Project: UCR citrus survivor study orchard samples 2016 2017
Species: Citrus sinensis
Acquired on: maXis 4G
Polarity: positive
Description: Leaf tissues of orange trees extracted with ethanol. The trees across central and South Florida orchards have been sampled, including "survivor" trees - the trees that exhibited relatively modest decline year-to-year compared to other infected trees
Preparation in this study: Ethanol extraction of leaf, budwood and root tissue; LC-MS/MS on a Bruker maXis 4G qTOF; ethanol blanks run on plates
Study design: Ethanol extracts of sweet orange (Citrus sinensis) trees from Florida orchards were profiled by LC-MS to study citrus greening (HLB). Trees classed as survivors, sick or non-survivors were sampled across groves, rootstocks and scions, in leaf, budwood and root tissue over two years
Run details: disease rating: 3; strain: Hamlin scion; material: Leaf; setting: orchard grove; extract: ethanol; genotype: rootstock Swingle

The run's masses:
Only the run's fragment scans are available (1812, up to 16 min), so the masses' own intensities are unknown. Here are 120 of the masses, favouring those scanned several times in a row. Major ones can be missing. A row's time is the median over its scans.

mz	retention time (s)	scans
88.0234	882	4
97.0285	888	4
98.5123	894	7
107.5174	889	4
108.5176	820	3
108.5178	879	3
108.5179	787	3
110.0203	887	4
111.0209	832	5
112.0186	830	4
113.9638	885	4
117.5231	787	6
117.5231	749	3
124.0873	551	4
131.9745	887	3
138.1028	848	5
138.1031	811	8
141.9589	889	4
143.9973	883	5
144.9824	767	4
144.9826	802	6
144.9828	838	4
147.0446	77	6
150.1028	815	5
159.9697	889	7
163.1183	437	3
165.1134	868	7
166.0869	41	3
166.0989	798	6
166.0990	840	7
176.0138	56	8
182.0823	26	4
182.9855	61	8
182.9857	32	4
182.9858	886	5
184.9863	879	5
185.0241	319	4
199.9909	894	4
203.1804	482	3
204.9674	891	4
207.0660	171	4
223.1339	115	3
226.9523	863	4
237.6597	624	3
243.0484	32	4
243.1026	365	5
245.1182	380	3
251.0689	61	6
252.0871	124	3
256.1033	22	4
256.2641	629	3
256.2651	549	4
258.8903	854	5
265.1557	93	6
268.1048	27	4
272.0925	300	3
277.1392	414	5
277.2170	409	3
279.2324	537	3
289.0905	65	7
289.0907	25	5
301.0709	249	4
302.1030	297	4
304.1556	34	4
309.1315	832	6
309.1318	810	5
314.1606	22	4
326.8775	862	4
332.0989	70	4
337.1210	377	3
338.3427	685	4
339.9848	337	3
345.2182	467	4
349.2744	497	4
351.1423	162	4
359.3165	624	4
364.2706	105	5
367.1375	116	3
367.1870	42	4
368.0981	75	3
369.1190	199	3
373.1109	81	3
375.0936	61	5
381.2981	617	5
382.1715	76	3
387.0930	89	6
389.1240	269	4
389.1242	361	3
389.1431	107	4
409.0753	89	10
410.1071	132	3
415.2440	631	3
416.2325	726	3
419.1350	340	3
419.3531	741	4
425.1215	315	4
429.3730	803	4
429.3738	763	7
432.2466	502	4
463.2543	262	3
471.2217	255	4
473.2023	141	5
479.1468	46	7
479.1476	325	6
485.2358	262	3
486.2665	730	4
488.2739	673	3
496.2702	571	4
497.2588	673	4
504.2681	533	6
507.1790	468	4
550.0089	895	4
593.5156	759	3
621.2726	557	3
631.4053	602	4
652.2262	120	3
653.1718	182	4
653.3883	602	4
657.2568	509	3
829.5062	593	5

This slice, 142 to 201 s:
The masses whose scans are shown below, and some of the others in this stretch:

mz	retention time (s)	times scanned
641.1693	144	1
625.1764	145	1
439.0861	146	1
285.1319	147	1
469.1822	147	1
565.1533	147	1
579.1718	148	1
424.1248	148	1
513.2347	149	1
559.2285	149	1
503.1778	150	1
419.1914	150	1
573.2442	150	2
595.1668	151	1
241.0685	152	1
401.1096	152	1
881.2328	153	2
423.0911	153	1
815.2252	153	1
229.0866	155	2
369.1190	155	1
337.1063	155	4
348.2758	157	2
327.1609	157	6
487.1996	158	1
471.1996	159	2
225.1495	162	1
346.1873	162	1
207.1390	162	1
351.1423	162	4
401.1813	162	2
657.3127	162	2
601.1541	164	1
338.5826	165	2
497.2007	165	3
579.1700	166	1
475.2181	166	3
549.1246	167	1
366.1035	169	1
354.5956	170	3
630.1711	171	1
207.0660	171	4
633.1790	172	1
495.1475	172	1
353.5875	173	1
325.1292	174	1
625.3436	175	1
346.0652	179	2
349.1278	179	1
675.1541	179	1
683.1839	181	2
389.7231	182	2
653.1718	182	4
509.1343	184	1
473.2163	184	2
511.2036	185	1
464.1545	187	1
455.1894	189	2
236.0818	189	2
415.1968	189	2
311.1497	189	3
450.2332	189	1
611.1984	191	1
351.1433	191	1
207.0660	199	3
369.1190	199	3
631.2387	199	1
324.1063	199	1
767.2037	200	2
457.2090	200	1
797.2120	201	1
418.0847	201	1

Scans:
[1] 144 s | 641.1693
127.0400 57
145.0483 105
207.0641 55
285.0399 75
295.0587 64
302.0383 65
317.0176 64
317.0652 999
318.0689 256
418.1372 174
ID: C28H33O17+; most likely C28H32O17 as [M+H]+. No structure assigned. (p = 0.99).
Structure candidates for C28H32O17 [M+H]+, most likely first:
  Isorhamnetin 3-gentiobioside, COc1cc(-c2oc3cc(O)cc(O)c3c(=O)c2OC2OC(COC3OC(CO)C(O)C(O)C3O)C(O)C(O)C2O)ccc1O: 0.19
  Isorhamnetin 3-sophoroside, COc1cc(-c2oc3cc(O)cc(O)c3c(=O)c2OC2OC(CO)C(O)C(O)C2OC2OC(CO)C(O)C(O)C2O)ccc1O: 0.07
  none of these: 0.74
Peak assignments:
  m/z 317.0652 C16H13O7+
  m/z 295.0587 C17H11O5+
  m/z 285.0399 C15H9O6+
  m/z 207.0641 C11H11O4+
  m/z 145.0483 C6H9O4+
  m/z 127.0400 C6H7O3+

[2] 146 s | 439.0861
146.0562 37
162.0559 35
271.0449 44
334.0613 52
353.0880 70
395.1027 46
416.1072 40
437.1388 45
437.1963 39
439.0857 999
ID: Best ion formula, uncertain: C17H20NaO12+. This scan alone may not settle the call.

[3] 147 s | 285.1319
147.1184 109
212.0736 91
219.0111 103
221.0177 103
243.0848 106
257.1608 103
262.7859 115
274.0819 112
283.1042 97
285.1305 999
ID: Best ion formula, uncertain: C14H21O6+. This ion alone may not settle the call.

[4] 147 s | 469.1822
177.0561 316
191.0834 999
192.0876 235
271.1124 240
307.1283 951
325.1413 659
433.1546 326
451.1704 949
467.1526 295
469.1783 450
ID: Mass differences fit H2O to 451.1704, C6H10O5 to 307.1283.

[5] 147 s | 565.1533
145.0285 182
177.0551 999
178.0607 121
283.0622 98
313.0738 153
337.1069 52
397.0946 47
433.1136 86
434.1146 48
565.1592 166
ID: Best ion formula, uncertain: C26H29O14+. (p = 0.77).
Peak assignments:
  m/z 565.1592 C26H29O14+ precursor
  m/z 433.1136 C21H21O10+
  m/z 337.1069 C20H17O5+
  m/z 313.0738 C10H17O11+
  m/z 283.0622 C16H11O5+
  m/z 177.0551 C10H9O3+
  m/z 145.0285 C9H5O2+

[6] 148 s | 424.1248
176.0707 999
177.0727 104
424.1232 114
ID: C19H22NO10+; most likely C19H21NO10 as [M+H]+. No structure assigned. (p = 0.82).
Structure candidates for C19H21NO10 [M+H]+, most likely first:
  Cn1c(=O)cc(OC2OC(COC(=O)CC(=O)O)C(O)C(O)C2O)c2ccccc21 (in silico): 0.14
  none of these: 0.86
Peak assignments:
  m/z 424.1232 C19H22NO10+ precursor
  m/z 176.0707 C10H10NO2+

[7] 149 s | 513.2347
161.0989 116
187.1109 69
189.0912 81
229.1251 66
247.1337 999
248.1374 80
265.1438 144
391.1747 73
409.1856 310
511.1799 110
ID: C25H37O11+; most likely C25H36O11 as [M+H]+. No structure assigned. (p = 0.80).
Peak assignments:
  m/z 409.1856 C21H29O8+
  m/z 391.1747 C21H27O7+
  m/z 265.1438 C15H21O4+
  m/z 247.1337 C15H19O3+
  m/z 189.0912 C12H13O2+
  m/z 187.1109 C13H15O+

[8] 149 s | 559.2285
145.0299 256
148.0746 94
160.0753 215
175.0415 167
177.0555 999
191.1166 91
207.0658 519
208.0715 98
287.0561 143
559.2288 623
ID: C28H35N2O10+; most likely C28H34N2O10 as [M+H]+. No structure assigned. This scan alone may not settle the call. (p = 0.75).
Structure candidates for C28H34N2O10 [M+H]+, most likely first:
  CNCCc1c[nH]c2ccc(OC3OC(COC(=O)C=Cc4cc(OC)c(O)c(OC)c4)C(O)C(O)C3O)cc12 (in silico): 0.12
  none of these: 0.88
Peak assignments:
  m/z 559.2288 C28H35N2O10+ precursor
  m/z 287.0561 C15H11O6+
  m/z 207.0658 C11H11O4+
  m/z 191.1166 C11H15N2O+
  m/z 177.0555 C10H9O3+
  m/z 160.0753 C10H10NO+
  m/z 148.0746 C9H10NO+

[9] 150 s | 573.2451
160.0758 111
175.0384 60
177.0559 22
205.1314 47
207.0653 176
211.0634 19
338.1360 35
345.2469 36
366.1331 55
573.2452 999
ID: Best ion formula, uncertain: C29H37N2O10+. This scan alone may not settle the call. (p = 0.72).
Peak assignments:
  m/z 573.2452 C29H37N2O10+ precursor
  m/z 366.1331 C21H20NO5+
  m/z 207.0653 C11H11O4+
  m/z 205.1314 C12H17N2O+
  m/z 177.0559 C10H9O3+
  m/z 175.0384 C10H7O3+
  m/z 160.0758 C10H10NO+

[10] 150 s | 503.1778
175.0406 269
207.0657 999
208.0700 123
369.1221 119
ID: Best ion formula, uncertain: C22H31O13+. This scan alone may not settle the call. (p = 0.85).
Peak assignments:
  m/z 207.0657 C11H11O4+

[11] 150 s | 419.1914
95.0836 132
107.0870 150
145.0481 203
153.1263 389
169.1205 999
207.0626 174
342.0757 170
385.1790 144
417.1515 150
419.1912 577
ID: Mass differences fit C12H20O10 to 95.0836.

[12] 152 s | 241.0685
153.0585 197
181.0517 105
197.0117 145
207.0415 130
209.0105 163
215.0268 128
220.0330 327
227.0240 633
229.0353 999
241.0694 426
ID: Best ion formula, uncertain: C9H14NaO6+. This scan alone may not settle the call. Some main peaks are unassigned, so the spectrum may be mixed.

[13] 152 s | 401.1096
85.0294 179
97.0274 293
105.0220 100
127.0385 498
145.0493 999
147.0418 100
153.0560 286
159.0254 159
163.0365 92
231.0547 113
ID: Best ion formula, uncertain: C17H21O11+. This scan alone may not settle the call. (p = 0.86).
Peak assignments:
  m/z 145.0493 C6H9O4+
  m/z 127.0385 C6H7O3+
  m/z 97.0274 C5H5O2+
  m/z 85.0294 C4H5O2+

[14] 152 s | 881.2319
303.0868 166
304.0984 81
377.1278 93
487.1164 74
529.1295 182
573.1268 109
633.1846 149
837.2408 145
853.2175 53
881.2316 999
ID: Best ion formula, uncertain: C37H46NaO23+. (p = 0.79).
Peak assignments:
  m/z 881.2316 C37H46NaO23+ precursor
  m/z 837.2408 C36H46NaO21+ (CO2 lost)
  m/z 303.0868 C16H15O6+

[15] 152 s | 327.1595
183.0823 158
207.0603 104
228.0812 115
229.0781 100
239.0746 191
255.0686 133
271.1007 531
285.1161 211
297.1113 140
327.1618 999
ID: The ion is C20H23O4+. This scan alone may not settle the call. Some main peaks are unassigned, so the spectrum may be mixed.

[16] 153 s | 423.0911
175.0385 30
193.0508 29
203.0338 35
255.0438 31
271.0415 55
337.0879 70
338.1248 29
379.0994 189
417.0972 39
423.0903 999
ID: Best ion formula, uncertain: C17H20NaO11+. This scan alone may not settle the call. (p = 0.82).
Peak assignments:
  m/z 423.0903 C17H20NaO11+ precursor
  m/z 379.0994 C16H20NaO9+ (CO2 lost)
  m/z 337.0879 C14H18NaO8+ (C3H2O3 lost)
  m/z 271.0415 C9H12NaO8+
  m/z 203.0338 C11H7O4+
  m/z 193.0508 C10H9O4+
  m/z 175.0385 C10H7O3+

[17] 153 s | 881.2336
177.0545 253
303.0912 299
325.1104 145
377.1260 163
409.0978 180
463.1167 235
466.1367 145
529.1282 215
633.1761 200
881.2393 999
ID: Best ion formula, uncertain: C37H46NaO23+. This scan alone may not settle the call. (p = 0.76).
Peak assignments:
  m/z 881.2393 C37H46NaO23+ precursor
  m/z 377.1260 C12H25O13+
  m/z 303.0912 C9H19O11+
  m/z 177.0545 C10H9O3+

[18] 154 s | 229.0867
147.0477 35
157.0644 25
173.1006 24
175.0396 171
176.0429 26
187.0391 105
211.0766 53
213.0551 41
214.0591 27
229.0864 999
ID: C14H13O3+; most likely C14H12O3 as [M+H]+. No structure assigned. This scan alone may not settle the call. (p = 0.79).
Structure candidates for C14H12O3 [M+H]+, most likely first:
  Seselin, CC1(C)C=Cc2c(ccc3ccc(=O)oc23)O1: 0.08
  angenomalin, C=C(C)C1Cc2c(ccc3ccc(=O)oc23)O1: 0.07
  none of these: 0.85
Peak assignments:
  m/z 229.0864 C14H13O3+ precursor
  m/z 213.0551 C13H9O3+ (CH4 lost)
  m/z 211.0766 C14H11O2+ (H2O lost)
  m/z 187.0391 C11H7O3+ (C3H6 lost)
  m/z 175.0396 C10H7O3+ (C4H6 lost)
  m/z 157.0644 C11H9O+ (C3H4O2 lost)

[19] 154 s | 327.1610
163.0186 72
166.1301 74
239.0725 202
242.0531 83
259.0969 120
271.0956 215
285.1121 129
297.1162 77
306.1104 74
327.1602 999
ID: The ion is C20H23O4+. This scan alone may not settle the call.

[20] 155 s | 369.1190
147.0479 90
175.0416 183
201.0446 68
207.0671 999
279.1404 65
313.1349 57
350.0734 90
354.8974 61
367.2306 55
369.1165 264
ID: The ion is C17H21O9+. This scan alone may not settle the call.

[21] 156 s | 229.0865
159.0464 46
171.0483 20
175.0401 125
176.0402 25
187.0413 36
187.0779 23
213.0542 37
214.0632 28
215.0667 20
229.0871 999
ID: C14H13O3+; most likely C14H12O3 as [M+H]+. No structure assigned. (p = 0.80). Class: Coumarins and derivatives. This scan alone may not settle the call.
Structure candidates for C14H12O3 [M+H]+, most likely first:
  Seselin, CC1(C)C=Cc2c(ccc3ccc(=O)oc23)O1: 0.08
  angenomalin, C=C(C)C1Cc2c(ccc3ccc(=O)oc23)O1: 0.07
  none of these: 0.85
Peak assignments:
  m/z 229.0871 C14H13O3+ precursor
  m/z 213.0542 C13H9O3+ (CH4 lost)
  m/z 175.0401 C10H7O3+ (C4H6 lost)

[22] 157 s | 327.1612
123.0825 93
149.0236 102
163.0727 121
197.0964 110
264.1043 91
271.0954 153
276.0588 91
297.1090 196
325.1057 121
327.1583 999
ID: The ion is C20H23O4+. This scan alone may not settle the call.

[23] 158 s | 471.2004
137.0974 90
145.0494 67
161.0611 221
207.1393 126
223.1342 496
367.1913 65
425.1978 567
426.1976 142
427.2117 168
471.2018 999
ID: Tentatively Limonin, CC1(C)OC2CC(=O)OCC23C1CC(=O)C1(C)C3CCC2(C)C(c3ccoc3)OC(=O)C3OC321 (C26H30O8, [M+H]+). (p = 0.60).
Structure candidates for C26H30O8 [M+H]+, most likely first:
  Limonin, CC1(C)OC2CC(=O)OCC23C1CC(=O)C1(C)C3CCC2(C)C(c3ccoc3)OC(=O)C3OC321: 0.60
  CC1(C)OC2CC(=O)OCC23C1CC(=O)C1(C)C3CCC2(C)C(c3ccco3)OC(=O)C3OC321: 0.08
  CC1(C)OC2CCC(=O)OC23C1CC(=O)C1(C)C3CCC2(C)C(c3ccoc3)OC(=O)C3OC321: 0.07
  CC1(O)CC2CC(=O)OCC23C1CC(=O)C1(C)C3CCC2(C)C(c3ccoc3)OC(=O)C3OC321: 0.06
  none of these: 0.19
Peak assignments:
  m/z 471.2018 C26H31O8+ precursor
  m/z 427.2117 C25H31O6+ (CO2 lost)
  m/z 425.1978 C25H29O6+ (CH2O2 lost)
  m/z 367.1913 C23H27O4+
  m/z 223.1342 C13H19O3+
  m/z 207.1393 C13H19O2+
  m/z 145.0494 C6H9O4+

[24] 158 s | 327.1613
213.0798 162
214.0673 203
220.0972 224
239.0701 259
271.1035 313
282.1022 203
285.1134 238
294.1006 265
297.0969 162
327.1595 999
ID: Best ion formula, uncertain: C20H23O4+. This scan alone may not settle the call. Some main peaks are unassigned, so the spectrum may be mixed.

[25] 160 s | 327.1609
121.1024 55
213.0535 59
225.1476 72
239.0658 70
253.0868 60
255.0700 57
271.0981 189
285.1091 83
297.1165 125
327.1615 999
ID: The ion is C20H23O4+. This scan alone may not settle the call.

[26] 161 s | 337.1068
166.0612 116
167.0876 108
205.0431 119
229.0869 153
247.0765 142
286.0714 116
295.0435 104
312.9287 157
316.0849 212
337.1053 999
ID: Best ion formula, uncertain: C18H18NaO5+. This ion alone may not settle the call.

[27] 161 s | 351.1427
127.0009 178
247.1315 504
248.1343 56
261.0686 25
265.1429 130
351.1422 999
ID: C16H24NaO7+; most likely C16H24O7 as [M+Na]+. No structure assigned. (p = 0.88).
Peak assignments:
  m/z 127.0009 C3H4NaO4+

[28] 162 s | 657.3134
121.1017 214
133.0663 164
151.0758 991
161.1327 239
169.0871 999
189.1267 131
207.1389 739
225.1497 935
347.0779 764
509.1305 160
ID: Best ion formula, uncertain: C32H49O14+. (p = 0.62).
Peak assignments:
  m/z 347.0779 C17H15O8+
  m/z 225.1497 C13H21O3+
  m/z 207.1389 C13H19O2+
  m/z 189.1267 C13H17O+
  m/z 169.0871 C9H13O3+
  m/z 161.1327 C12H17+
  m/z 151.0758 C9H11O2+
  m/z 121.1017 C9H13+

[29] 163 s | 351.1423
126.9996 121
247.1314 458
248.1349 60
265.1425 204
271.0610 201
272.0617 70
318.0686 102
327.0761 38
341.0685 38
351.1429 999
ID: Best ion formula, uncertain: C16H24NaO7+. This scan alone may not settle the call. (p = 0.78).
Peak assignments:
  m/z 351.1429 C16H24NaO7+ precursor
  m/z 126.9996 C3H4NaO4+

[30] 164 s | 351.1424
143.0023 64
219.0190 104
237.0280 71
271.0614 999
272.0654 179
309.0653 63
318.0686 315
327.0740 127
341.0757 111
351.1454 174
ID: Best ion formula, uncertain: C16H24NaO7+. Some main peaks are unassigned, so the spectrum may be mixed.

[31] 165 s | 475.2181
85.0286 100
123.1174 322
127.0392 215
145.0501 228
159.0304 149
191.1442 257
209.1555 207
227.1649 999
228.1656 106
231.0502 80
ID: C22H35O11+; most likely C22H34O11 as [M+H]+. No structure assigned. (p = 0.86).
Peak assignments:
  m/z 231.0502 C9H11O7+
  m/z 227.1649 C13H23O3+
  m/z 191.1442 C13H19O+
  m/z 145.0501 C6H9O4+
  m/z 127.0392 C6H7O3+
  m/z 123.1174 C9H15+
  m/z 85.0286 C4H5O2+

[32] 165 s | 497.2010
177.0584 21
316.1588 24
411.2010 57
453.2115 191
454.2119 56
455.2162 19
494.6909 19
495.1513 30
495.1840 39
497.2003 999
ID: Appears at about the same time as scan 31, and the two masses fit one molecule, C22H34O11, as [M+H]+ there and [M+Na]+ here. The ion is then C22H34NaO11+.
Peak assignments:
  m/z 497.2003 C22H34NaO11+ precursor
  m/z 453.2115 C21H34NaO9+ (CO2 lost)

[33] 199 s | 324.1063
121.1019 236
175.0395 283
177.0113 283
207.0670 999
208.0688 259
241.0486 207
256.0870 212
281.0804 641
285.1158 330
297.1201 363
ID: Low-mass fragments fit 121.1019 C9H13+.

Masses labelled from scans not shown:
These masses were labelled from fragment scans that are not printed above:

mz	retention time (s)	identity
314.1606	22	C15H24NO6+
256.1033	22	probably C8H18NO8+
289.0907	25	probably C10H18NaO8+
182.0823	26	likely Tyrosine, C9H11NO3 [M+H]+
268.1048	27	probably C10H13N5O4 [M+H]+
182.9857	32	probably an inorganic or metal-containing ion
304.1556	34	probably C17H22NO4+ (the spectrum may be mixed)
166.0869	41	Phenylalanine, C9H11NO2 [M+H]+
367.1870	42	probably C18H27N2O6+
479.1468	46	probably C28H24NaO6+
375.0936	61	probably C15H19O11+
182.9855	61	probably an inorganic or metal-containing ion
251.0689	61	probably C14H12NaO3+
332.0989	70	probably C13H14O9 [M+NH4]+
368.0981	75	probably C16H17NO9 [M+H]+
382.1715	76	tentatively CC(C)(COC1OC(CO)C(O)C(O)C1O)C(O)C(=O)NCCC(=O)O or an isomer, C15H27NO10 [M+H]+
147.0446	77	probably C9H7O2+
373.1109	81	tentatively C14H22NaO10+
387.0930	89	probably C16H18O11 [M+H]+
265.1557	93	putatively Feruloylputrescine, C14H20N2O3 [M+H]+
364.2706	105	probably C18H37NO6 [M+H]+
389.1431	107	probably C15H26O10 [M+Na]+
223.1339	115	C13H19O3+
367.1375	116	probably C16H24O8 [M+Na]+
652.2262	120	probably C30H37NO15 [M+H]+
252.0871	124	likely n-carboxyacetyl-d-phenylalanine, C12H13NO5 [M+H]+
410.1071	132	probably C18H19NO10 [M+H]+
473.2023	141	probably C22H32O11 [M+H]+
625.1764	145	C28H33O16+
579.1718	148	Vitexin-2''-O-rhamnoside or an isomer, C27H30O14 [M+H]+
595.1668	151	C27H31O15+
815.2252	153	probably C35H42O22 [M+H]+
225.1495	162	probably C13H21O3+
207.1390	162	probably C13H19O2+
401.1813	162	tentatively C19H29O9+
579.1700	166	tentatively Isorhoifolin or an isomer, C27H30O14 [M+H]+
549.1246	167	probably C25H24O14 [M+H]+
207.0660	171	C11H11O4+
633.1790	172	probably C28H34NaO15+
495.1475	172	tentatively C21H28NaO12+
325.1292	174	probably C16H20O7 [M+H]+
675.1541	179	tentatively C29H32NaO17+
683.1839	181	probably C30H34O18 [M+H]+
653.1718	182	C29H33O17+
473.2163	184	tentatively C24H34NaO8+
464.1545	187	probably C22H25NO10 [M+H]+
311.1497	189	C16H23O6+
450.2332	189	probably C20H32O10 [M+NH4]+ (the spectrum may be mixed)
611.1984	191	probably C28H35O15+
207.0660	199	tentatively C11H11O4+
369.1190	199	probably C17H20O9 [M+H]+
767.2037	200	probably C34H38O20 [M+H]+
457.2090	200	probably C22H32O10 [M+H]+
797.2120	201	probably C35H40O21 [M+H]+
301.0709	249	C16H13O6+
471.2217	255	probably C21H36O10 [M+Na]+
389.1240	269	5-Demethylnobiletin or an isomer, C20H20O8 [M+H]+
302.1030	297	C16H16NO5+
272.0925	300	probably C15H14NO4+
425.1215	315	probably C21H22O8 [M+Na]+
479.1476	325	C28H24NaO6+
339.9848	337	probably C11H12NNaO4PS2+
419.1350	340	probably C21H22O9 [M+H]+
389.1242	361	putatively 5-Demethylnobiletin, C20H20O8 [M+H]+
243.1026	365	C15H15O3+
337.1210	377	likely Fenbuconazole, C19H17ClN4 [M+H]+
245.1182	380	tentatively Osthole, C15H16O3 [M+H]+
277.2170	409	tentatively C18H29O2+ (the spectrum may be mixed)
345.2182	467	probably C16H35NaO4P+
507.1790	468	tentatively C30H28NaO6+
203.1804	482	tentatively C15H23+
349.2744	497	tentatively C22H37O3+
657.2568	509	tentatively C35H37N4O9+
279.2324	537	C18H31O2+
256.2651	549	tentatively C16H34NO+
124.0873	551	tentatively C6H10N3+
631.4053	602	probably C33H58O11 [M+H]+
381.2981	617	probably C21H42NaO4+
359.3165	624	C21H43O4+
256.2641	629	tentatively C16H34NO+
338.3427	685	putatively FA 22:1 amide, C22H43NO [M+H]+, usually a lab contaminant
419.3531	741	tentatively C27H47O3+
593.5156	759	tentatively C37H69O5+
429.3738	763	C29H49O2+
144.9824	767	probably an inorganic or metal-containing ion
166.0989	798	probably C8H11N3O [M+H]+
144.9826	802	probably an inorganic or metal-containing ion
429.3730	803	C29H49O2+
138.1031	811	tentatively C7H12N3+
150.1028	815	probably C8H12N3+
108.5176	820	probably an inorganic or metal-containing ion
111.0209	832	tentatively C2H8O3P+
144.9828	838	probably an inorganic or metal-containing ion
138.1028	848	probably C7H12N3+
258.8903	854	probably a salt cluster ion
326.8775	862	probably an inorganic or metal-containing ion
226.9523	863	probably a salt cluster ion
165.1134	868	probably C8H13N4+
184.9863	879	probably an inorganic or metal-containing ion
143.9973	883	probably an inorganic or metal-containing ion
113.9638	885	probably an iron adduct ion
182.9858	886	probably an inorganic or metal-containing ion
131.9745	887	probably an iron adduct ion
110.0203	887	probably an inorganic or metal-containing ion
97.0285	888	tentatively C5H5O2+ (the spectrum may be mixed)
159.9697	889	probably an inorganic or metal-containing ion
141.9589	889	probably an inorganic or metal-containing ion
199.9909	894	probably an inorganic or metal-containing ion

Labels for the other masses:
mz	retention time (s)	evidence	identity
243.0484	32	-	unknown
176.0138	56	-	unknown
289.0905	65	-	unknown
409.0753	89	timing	probably [M+Na]+ of the molecule that gives 387.0930 (C16H18O11)
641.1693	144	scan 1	probably C28H32O17 [M+H]+
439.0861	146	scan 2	tentatively C17H20NaO12+
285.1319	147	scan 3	tentatively C14H21O6+
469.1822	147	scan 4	unknown
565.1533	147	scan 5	tentatively C26H29O14+
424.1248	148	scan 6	probably C19H21NO10 [M+H]+
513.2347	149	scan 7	probably C25H36O11 [M+H]+
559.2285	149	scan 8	probably C28H34N2O10 [M+H]+
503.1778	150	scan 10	tentatively C22H31O13+
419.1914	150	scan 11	unknown
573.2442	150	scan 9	tentatively C29H37N2O10+
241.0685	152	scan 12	tentatively C9H14NaO6+ (the spectrum may be mixed)
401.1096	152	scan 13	tentatively C17H21O11+
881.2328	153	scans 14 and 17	tentatively C37H46NaO23+
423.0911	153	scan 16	tentatively C17H20NaO11+
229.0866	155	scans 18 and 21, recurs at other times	probably C14H12O3 [M+H]+ (perhaps background, or a peak's tail)
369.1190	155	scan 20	probably C17H21O9+
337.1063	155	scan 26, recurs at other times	tentatively C18H18NaO5+ (perhaps background, or a peak's tail)
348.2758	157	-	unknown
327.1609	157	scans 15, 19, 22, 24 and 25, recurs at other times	probably C20H23O4+ (the spectrum may be mixed) (perhaps background, or a peak's tail)
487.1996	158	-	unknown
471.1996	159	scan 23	tentatively Limonin, C26H30O8 [M+H]+
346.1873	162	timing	probably [M+NH4]+ of the molecule that gives 351.1423 (C16H24O7)
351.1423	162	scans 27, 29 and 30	probably C16H24O7 [M+Na]+
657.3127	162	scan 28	tentatively C32H49O14+
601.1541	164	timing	probably [M+Na]+ of the molecule that gives 579.1700 (tentatively Isorhoifolin or an isomer)
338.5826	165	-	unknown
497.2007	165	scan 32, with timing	probably [M+Na]+ of the molecule that gives 475.2181 (C22H34O11)
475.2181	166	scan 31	probably C22H34O11 [M+H]+
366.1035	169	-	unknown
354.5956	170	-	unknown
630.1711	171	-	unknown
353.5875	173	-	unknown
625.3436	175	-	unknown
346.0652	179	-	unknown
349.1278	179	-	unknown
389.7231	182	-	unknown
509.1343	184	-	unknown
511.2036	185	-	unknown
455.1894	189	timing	probably [M+Na]+ of the molecule that gives 450.2332 (C20H32O10)
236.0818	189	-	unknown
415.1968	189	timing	probably [M+H-H2O]+ of the molecule that gives 450.2332 (C20H32O10)
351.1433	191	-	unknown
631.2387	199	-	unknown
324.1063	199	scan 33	unknown
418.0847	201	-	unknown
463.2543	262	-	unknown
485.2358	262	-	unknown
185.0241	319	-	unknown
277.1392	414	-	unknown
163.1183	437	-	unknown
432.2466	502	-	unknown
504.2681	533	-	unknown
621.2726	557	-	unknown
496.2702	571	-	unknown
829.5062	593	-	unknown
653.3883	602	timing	probably [M+Na]+ of the molecule that gives 631.4053 (C33H58O11)
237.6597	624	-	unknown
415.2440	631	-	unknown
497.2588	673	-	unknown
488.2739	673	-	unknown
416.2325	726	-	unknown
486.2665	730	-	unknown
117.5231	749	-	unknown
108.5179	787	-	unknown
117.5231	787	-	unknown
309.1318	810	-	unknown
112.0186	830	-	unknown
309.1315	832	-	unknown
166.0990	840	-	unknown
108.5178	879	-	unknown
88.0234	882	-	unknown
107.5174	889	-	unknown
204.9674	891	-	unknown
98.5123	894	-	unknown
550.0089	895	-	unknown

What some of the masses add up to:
- At 89 s, 2 masses probably come from one molecule, C16H18O11: 387.0930 [M+H]+ and 409.0753 [M+Na]+.
- At 162 s, 2 masses probably come from one molecule, C16H24O7: 351.1423 [M+Na]+ and 346.1873 [M+NH4]+.
- At 166 s, 2 masses probably come from one molecule, tentatively Isorhoifolin or an isomer (C27H30O14): 579.1700 [M+H]+ and 601.1541 [M+Na]+.
- At 166 s, 2 masses probably come from one molecule, C22H34O11: 475.2181 [M+H]+ and 497.2007 [M+Na]+.
- At 189 s, 3 masses probably come from one molecule, C20H32O10: 450.2332 [M+NH4]+, 455.1894 [M+Na]+ and 415.1968 [M+H-H2O]+.
- At 602 s, 2 masses probably come from one molecule, C33H58O11: 631.4053 [M+H]+ and 653.3883 [M+Na]+.